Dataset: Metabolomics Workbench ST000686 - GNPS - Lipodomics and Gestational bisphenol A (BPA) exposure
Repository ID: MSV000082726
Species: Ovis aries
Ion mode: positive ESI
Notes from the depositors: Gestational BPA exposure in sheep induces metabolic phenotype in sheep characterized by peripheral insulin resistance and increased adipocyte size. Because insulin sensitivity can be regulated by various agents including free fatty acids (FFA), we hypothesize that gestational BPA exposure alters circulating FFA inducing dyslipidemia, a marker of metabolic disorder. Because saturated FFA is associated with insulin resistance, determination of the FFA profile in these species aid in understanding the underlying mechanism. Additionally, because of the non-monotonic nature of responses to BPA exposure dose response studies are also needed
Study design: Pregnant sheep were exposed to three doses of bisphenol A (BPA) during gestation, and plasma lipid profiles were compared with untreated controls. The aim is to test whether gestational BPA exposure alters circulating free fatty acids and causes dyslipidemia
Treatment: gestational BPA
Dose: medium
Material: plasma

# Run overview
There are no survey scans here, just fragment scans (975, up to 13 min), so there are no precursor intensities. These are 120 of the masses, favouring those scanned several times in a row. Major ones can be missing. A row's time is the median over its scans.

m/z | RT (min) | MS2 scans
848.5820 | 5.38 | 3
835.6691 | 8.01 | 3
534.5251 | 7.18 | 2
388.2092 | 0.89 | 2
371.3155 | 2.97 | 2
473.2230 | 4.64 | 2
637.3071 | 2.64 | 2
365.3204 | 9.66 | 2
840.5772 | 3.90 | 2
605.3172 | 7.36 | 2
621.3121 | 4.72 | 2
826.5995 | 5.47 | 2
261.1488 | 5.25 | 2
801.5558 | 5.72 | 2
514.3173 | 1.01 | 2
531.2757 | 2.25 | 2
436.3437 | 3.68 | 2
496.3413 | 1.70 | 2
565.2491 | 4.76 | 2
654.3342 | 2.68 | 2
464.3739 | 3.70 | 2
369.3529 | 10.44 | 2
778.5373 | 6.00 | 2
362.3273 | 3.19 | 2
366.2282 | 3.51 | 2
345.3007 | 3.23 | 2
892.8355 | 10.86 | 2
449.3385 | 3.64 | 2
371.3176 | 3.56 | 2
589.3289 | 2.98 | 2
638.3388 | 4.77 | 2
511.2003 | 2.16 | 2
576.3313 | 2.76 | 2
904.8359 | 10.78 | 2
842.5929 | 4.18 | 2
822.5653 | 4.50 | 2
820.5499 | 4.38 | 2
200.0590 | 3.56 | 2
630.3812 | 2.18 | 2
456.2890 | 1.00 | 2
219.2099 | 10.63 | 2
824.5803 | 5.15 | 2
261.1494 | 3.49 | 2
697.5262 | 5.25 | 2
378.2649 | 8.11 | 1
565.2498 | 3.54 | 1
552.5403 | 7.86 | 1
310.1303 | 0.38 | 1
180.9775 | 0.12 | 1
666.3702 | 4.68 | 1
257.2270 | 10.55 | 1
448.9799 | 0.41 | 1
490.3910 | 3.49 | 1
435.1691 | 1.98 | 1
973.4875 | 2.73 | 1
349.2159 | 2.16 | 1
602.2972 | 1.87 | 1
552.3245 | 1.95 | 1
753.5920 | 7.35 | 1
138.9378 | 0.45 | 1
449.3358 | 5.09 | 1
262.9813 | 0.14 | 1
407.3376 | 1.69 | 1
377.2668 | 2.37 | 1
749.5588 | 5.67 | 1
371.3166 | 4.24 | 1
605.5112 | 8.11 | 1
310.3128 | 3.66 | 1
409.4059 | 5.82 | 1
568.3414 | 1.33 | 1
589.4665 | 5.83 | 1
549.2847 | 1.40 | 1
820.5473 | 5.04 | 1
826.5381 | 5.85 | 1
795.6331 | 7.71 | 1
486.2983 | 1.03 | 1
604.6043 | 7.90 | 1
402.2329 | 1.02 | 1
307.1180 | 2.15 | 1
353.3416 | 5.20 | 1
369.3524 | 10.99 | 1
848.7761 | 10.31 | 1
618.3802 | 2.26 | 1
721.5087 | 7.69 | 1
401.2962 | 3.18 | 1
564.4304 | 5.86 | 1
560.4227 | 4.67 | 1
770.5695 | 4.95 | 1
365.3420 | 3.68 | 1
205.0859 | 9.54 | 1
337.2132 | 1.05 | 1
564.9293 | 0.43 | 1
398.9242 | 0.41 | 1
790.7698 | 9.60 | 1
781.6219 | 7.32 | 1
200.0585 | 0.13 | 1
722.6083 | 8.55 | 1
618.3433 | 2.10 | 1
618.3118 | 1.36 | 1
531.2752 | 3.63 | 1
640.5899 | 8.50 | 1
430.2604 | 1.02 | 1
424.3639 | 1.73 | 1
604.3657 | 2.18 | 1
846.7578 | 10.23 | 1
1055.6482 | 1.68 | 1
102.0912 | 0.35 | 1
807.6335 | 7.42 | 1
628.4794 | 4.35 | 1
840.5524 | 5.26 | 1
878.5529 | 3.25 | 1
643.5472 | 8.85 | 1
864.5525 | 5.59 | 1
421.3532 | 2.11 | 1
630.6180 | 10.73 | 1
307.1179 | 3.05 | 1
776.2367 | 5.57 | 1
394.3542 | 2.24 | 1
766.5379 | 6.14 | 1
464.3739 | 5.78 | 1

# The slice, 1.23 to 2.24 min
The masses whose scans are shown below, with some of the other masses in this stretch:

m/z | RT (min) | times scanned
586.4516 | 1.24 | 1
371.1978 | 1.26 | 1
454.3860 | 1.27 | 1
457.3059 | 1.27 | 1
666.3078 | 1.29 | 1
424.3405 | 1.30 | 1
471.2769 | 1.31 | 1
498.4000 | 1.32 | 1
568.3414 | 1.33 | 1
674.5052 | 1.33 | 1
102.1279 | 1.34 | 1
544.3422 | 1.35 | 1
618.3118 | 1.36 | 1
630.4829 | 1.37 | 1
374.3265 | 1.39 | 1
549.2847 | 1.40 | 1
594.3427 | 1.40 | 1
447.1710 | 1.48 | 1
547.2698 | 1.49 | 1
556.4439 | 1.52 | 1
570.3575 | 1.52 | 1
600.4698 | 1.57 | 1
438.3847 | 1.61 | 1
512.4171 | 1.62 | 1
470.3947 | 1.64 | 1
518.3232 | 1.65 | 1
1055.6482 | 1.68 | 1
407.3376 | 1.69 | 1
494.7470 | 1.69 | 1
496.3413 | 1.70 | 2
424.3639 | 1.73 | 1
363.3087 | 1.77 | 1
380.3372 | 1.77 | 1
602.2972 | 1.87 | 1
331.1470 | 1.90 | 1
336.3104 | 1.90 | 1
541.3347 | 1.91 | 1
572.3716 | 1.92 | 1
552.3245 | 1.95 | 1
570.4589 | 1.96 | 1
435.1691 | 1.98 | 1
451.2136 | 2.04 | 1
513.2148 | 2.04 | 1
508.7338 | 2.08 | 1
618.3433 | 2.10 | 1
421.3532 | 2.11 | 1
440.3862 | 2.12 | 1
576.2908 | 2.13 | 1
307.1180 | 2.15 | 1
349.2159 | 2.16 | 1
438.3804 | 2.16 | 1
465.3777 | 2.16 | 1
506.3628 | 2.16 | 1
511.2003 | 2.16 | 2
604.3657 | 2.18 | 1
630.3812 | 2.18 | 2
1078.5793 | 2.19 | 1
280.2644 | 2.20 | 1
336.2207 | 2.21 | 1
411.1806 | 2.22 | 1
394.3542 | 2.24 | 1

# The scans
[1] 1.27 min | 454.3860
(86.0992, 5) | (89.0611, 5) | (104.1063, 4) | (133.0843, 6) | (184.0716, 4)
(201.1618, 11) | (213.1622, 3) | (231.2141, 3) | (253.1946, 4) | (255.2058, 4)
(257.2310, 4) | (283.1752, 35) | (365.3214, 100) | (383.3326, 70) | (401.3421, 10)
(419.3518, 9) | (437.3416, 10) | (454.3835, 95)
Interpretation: Best ion formula, uncertain: C27H52NO4+. A better scan would help confirm this.
Peak formulas, by exact mass: 454.3835 precursor; 419.3518 C27H47O3+ (H2O + NH3 lost); 401.3421 C27H45O2+ (2 H2O + NH3 lost); 383.3326 C27H43O+; 365.3214 C27H41+; 201.1618 C15H21+
Candidates for C27H48O4 [M+NH4]+, with the chance of each: 5beta-cholestane-3alpha,7alpha,12alpha,26-tetrol, CC(CO)CCCC(C)C1CCC2C3C(O)CC4CC(O)CCC4(C)C3CC(O)C12C, p=0.07; Cholestane-3,7,12,25-tetrol, CC(CCCC(C)(C)O)C1CCC2C3C(O)CC4CC(O)CCC4(C)C3CC(O)C12C, p=0.06; 5beta-Cholestane-3alpha,7alpha,12alpha,23-tetrol, CC(C)CC(O)CC(C)C1CCC2C3C(O)CC4CC(O)CCC4(C)C3CC(O)C12C, p=0.04; not listed, p=0.83

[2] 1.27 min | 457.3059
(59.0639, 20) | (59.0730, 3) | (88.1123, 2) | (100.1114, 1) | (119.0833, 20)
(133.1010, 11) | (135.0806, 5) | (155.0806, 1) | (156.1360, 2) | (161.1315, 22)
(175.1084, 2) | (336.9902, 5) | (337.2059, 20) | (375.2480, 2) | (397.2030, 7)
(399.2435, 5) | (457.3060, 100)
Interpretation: Low-mass fragments fit 133.1010 C10H13+, 88.1123 C5H14N+.

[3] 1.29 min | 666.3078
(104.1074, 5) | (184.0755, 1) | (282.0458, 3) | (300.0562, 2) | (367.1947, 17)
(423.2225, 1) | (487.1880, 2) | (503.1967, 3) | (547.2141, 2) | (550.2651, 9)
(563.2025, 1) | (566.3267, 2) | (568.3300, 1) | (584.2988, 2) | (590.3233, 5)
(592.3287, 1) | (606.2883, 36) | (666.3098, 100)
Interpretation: Low-mass fragments fit 104.1074 C5H14NO+. Ranked ion formulas (unconfirmed): C40H44NO8+ 0.24.

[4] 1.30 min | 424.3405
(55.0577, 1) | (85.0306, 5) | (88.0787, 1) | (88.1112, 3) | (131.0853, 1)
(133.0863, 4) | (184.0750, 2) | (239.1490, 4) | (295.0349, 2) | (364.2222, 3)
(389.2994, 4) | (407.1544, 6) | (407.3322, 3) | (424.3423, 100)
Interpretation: Precursor loses H2O + NH3 to 389.2994. Low-mass fragments fit 131.0853 C10H11+, 88.1112 C5H14N+.

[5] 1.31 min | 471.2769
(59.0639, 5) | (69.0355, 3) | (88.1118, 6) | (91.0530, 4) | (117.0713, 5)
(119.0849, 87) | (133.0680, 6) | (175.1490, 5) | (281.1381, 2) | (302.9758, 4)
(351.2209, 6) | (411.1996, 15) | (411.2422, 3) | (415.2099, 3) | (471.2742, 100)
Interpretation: Best ion formula, uncertain: C28H39O6+. Another ion of the same compound would help confirm this.
Peak formulas, by exact mass: 471.2742 precursor; 175.1490 C13H19+; 119.0849 C9H11+; 91.0530 C7H7+

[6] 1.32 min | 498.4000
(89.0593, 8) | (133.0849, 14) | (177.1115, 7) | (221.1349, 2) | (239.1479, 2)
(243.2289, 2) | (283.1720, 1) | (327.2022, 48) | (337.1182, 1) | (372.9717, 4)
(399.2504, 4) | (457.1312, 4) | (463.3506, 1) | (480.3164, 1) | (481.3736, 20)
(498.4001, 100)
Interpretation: C25H56NO8+; most likely C25H52O8 as [M+NH4]+. No structure assigned. Class: Organooxygen compounds.
Peak formulas, by exact mass: 498.4001 precursor; 481.3736 C25H53O8+ (NH3 lost); 327.2022 C14H31O8+ (C11H25N lost); 177.1115 C8H17O4+; 133.0849 C6H13O3+; 89.0593 C4H9O2+

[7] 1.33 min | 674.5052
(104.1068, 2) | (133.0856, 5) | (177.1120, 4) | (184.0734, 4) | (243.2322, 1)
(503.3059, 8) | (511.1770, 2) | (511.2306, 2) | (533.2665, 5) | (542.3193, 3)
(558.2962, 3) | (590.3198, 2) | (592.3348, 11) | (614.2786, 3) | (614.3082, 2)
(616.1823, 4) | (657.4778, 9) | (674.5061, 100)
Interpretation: Precursor loses NH3 to 657.4778. Low-mass fragments fit 104.1068 C5H14NO+. Possible markers: 104.1068 (choline).

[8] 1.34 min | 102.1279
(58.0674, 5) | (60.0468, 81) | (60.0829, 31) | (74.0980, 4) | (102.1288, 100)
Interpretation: Best ion formula, uncertain: C6H16N+.

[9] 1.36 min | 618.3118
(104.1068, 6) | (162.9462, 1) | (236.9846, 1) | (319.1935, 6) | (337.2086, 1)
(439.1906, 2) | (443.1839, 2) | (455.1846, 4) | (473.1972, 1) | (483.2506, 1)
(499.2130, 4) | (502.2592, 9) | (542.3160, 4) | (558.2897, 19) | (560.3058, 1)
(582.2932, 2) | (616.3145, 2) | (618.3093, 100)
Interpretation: Precursor loses C2H4O2 to 558.2897. Low-mass fragments fit 104.1068 C5H14NO+. Possible markers: 104.1068 (choline). Ranked ion formulas (unconfirmed): C33H48NO8S+ 0.10.

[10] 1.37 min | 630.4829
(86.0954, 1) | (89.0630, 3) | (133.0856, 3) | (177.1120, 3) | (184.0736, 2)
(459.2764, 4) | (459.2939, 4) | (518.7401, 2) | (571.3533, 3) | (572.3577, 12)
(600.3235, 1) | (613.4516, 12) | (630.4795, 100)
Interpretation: C31H68NO11+; most likely C31H64O11 as [M+NH4]+. No structure assigned. Class: Organooxygen compounds. A better scan would help confirm this.
Peak formulas, by exact mass: 630.4795 precursor; 613.4516 C31H65O11+ (NH3 lost); 459.2764 C20H43O11+ (C11H25N lost); 177.1120 C8H17O4+; 133.0856 C6H13O3+
Candidates for C31H64O11 [M+NH4]+, with the chance of each: CCCCCCCCCCCOCCOCCOCCOCCOCCOCCOCCOCCOCCOCCO, p=0.20; CCCCCC(CCCCC)OCCOCCOCCOCCOCCOCCOCCOCCOCCOCCO, p=0.09; CCCCCCCCCC(C)OCCOCCOCCOCCOCCOCCOCCOCCOCCOCCO (in silico), p=0.06; not listed, p=0.65

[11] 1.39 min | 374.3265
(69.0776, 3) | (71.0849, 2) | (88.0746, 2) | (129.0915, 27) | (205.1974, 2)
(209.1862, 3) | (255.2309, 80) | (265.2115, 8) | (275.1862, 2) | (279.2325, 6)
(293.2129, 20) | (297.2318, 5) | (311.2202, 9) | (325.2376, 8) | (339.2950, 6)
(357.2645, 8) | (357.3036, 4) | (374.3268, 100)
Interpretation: Ranked ion formulas (unconfirmed): C21H44NO4+ 0.71. Assuming C21H44NO4+: fragments: 279.2325 C18H31O2+, 255.2309 C16H31O2+, 129.0915 C7H13O2+.

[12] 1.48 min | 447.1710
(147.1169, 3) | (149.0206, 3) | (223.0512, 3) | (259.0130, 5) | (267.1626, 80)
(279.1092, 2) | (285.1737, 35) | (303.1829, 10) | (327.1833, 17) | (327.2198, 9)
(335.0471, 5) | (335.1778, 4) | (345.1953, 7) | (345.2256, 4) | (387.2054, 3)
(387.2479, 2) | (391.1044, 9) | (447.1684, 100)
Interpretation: Precursor loses C4H8 to 391.1044. Ranked ion formulas (unconfirmed): C21H27N4O5S+ 0.17.

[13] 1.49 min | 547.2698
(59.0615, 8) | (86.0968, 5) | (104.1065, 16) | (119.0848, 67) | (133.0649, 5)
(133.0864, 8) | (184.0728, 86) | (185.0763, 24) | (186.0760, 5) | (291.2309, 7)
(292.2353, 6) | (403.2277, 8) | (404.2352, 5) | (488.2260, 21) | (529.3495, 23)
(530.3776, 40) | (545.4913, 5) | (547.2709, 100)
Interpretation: Low-mass fragments fit 104.1065 C5H14NO+, 86.0968 C5H12N+, 59.0615 C2H7N2+. Possible markers: 104.1065 (choline).

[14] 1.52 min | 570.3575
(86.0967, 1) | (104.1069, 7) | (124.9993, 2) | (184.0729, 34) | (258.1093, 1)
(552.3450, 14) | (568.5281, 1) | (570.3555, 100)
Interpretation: Level 3: LPC 22:5 | C30H52NO7P | [M+H]+.
Peak formulas, by exact mass: 570.3555 precursor; 552.3450 C30H51NO6P+ (H2O lost); 184.0729 C5H15NO4P+; 124.9993 C2H6O4P+; 104.1069 C5H14NO+

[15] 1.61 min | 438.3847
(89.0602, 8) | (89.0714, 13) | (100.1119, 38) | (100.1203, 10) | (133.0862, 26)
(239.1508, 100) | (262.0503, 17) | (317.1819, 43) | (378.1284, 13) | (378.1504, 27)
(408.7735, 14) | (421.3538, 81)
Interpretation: Precursor loses NH3 to 421.3538. Low-mass fragments fit 100.1119 C6H14N+, 89.0714 C3H9N2O+, 89.0602 C4H9O2+.

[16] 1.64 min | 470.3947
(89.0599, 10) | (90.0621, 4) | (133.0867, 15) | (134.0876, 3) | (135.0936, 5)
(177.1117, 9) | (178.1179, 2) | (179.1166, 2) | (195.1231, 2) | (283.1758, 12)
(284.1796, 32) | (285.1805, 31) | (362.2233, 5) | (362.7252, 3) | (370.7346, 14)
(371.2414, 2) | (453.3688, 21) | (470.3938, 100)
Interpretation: Precursor loses NH3 to 453.3688. Low-mass fragments fit 89.0599 C4H9O2+. Possible markers: 89.0599 (polyethylene glycol unit).

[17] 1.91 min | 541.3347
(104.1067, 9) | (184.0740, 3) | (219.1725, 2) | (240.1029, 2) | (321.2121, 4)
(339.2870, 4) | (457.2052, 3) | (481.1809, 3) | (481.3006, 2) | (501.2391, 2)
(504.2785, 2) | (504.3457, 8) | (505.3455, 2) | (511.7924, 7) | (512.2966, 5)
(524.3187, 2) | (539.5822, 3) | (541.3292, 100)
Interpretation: Low-mass fragments fit 104.1067 C5H14NO+. Possible markers: 104.1067 (choline).

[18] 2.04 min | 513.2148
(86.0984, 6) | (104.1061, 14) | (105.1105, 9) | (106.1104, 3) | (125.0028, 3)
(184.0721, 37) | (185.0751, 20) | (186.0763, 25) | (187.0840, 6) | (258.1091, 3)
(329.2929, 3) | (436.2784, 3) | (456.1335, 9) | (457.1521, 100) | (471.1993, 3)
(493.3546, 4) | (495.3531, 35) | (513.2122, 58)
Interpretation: Precursor loses C4H8 to 457.1521. Low-mass fragments fit 104.1061 C5H14NO+.

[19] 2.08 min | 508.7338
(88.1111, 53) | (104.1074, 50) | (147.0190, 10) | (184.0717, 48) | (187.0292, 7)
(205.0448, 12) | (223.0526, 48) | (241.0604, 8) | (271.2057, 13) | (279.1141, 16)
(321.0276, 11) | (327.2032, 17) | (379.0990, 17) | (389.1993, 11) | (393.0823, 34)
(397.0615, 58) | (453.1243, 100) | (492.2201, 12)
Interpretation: Low-mass fragments fit 104.1074 C5H14NO+, 88.1111 C5H14N+. Possible markers: 104.1074 (choline).

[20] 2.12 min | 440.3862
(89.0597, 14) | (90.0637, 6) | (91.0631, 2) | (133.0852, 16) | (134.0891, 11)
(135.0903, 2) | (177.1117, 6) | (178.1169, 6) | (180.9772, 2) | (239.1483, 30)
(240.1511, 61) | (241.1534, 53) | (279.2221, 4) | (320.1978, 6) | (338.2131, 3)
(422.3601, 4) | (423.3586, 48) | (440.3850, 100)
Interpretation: Best ion formula, uncertain: C23H52NO6+. The selected precursor is its M+2 isotope peak.

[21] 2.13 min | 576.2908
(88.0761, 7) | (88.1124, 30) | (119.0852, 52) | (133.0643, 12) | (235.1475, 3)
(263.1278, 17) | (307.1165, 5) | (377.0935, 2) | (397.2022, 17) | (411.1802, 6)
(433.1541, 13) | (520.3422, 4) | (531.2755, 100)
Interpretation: Low-mass fragments fit 119.0852 C9H11+, 88.1124 C5H14N+, 88.0761 C4H10NO+.

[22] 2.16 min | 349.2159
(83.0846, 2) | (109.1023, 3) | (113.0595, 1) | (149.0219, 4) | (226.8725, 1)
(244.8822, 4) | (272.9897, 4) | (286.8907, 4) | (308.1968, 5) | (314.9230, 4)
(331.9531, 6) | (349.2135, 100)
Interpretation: Best ion formula, uncertain: C22H30NaO2+. Another ion of the same compound would help confirm this.

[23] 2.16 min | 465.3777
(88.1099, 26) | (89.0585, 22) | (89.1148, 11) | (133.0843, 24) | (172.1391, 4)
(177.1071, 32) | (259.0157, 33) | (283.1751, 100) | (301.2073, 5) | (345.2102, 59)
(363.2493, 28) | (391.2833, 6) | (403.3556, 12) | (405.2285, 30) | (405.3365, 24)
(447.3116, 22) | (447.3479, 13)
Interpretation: Best ion formula, uncertain: C25H53O7+. Another ion of the same compound would help confirm this.

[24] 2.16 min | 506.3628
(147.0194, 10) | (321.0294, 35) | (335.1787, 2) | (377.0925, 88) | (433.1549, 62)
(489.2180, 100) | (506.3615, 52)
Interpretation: Best ion formula, uncertain: C26H53NO6P+. Some main peaks are unassigned, so the spectrum may be mixed.

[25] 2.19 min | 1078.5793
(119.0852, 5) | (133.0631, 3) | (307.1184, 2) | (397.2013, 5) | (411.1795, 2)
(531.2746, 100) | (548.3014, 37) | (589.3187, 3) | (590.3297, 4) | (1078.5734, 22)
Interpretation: Best ion formula, uncertain: C66H80NO12+. Another ion of the same compound would help confirm this. Some main peaks are unassigned, so the spectrum may be mixed.

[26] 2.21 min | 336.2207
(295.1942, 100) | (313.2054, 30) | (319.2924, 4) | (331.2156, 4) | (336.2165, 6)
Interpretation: Ranked ion formulas (unconfirmed): C16H34NO4S+ 0.18.

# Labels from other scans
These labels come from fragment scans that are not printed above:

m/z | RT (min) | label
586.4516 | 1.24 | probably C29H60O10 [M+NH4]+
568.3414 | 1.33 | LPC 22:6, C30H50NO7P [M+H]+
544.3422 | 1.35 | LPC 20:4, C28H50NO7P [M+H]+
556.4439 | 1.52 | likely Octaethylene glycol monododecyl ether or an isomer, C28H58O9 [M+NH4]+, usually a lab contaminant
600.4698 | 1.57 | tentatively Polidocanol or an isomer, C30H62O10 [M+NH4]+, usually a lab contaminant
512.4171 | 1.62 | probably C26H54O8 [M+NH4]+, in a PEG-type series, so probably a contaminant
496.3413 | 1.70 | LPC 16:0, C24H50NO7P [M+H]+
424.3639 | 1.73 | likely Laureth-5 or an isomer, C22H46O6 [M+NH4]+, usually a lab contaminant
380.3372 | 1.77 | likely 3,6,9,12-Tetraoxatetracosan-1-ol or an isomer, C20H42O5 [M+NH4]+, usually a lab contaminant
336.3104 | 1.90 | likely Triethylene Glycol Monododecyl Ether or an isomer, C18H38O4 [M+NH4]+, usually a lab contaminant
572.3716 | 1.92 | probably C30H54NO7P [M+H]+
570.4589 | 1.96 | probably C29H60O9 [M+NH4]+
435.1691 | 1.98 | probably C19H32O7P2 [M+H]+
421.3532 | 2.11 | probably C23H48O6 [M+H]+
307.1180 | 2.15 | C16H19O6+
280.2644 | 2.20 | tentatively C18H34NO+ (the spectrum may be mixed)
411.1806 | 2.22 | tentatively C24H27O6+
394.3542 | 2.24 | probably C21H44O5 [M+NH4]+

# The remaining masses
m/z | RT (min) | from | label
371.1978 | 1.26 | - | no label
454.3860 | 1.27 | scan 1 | tentatively C27H52NO4+
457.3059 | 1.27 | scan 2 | no label
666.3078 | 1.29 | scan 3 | no label
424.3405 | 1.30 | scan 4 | no label
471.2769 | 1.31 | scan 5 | tentatively C28H39O6+
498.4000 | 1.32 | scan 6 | probably C25H52O8 [M+NH4]+
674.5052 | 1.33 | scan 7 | no label
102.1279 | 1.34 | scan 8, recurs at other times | tentatively C6H16N+ (perhaps background, or a peak's tail)
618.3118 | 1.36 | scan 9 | no label
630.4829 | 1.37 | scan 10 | probably C31H64O11 [M+NH4]+
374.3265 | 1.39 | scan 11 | no label
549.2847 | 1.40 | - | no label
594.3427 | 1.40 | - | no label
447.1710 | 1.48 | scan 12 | no label
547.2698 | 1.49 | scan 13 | no label
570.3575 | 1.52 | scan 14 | LPC 22:5, C30H52NO7P [M+H]+
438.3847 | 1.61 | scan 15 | no label
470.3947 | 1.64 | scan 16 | no label
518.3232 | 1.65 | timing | probably [M+Na]+ of the molecule that gives 496.3413 (LPC 16:0)
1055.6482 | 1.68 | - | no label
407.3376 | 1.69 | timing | probably [M+H]+ of the molecule that gives 424.3639 (likely Laureth-5 or an isomer), usually a lab contaminant
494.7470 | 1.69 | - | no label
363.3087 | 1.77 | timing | probably [M+H]+ of the molecule that gives 380.3372 (likely 3,6,9,12-Tetraoxatetracosan-1-ol or an isomer), usually a lab contaminant
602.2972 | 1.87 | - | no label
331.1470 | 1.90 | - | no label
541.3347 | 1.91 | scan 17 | no label
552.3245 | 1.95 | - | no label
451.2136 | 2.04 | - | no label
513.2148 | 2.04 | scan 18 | no label
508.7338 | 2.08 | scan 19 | no label
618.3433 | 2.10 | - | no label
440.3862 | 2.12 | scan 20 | perhaps an isotope peak of C23H52NO6+
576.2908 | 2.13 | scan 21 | no label
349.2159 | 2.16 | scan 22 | tentatively C22H30NaO2+
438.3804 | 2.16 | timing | probably [M+NH4]+ of the molecule that gives 421.3532 (C23H48O6)
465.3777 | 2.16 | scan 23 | tentatively C25H53O7+
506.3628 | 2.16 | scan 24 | tentatively C26H53NO6P+ (the spectrum may be mixed)
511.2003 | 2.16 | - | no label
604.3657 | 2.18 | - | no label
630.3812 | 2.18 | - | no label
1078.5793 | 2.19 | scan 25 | tentatively C66H80NO12+ (the spectrum may be mixed)
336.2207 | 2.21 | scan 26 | no label

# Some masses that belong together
- At 1.70 min, 2 masses probably come from one molecule, LPC 16:0 (C24H50NO7P): 496.3413 [M+H]+ and 518.3232 [M+Na]+.
- At 1.73 min, 2 masses probably come from one molecule, likely Laureth-5 or an isomer (C22H46O6), usually a lab contaminant: 424.3639 [M+NH4]+ and 407.3376 [M+H]+.
- At 1.77 min, 2 masses probably come from one molecule, likely 3,6,9,12-Tetraoxatetracosan-1-ol or an isomer (C20H42O5), usually a lab contaminant: 380.3372 [M+NH4]+ and 363.3087 [M+H]+.
- At 2.11 min, 2 masses probably come from one molecule, C23H48O6: 421.3532 [M+H]+ and 438.3804 [M+NH4]+.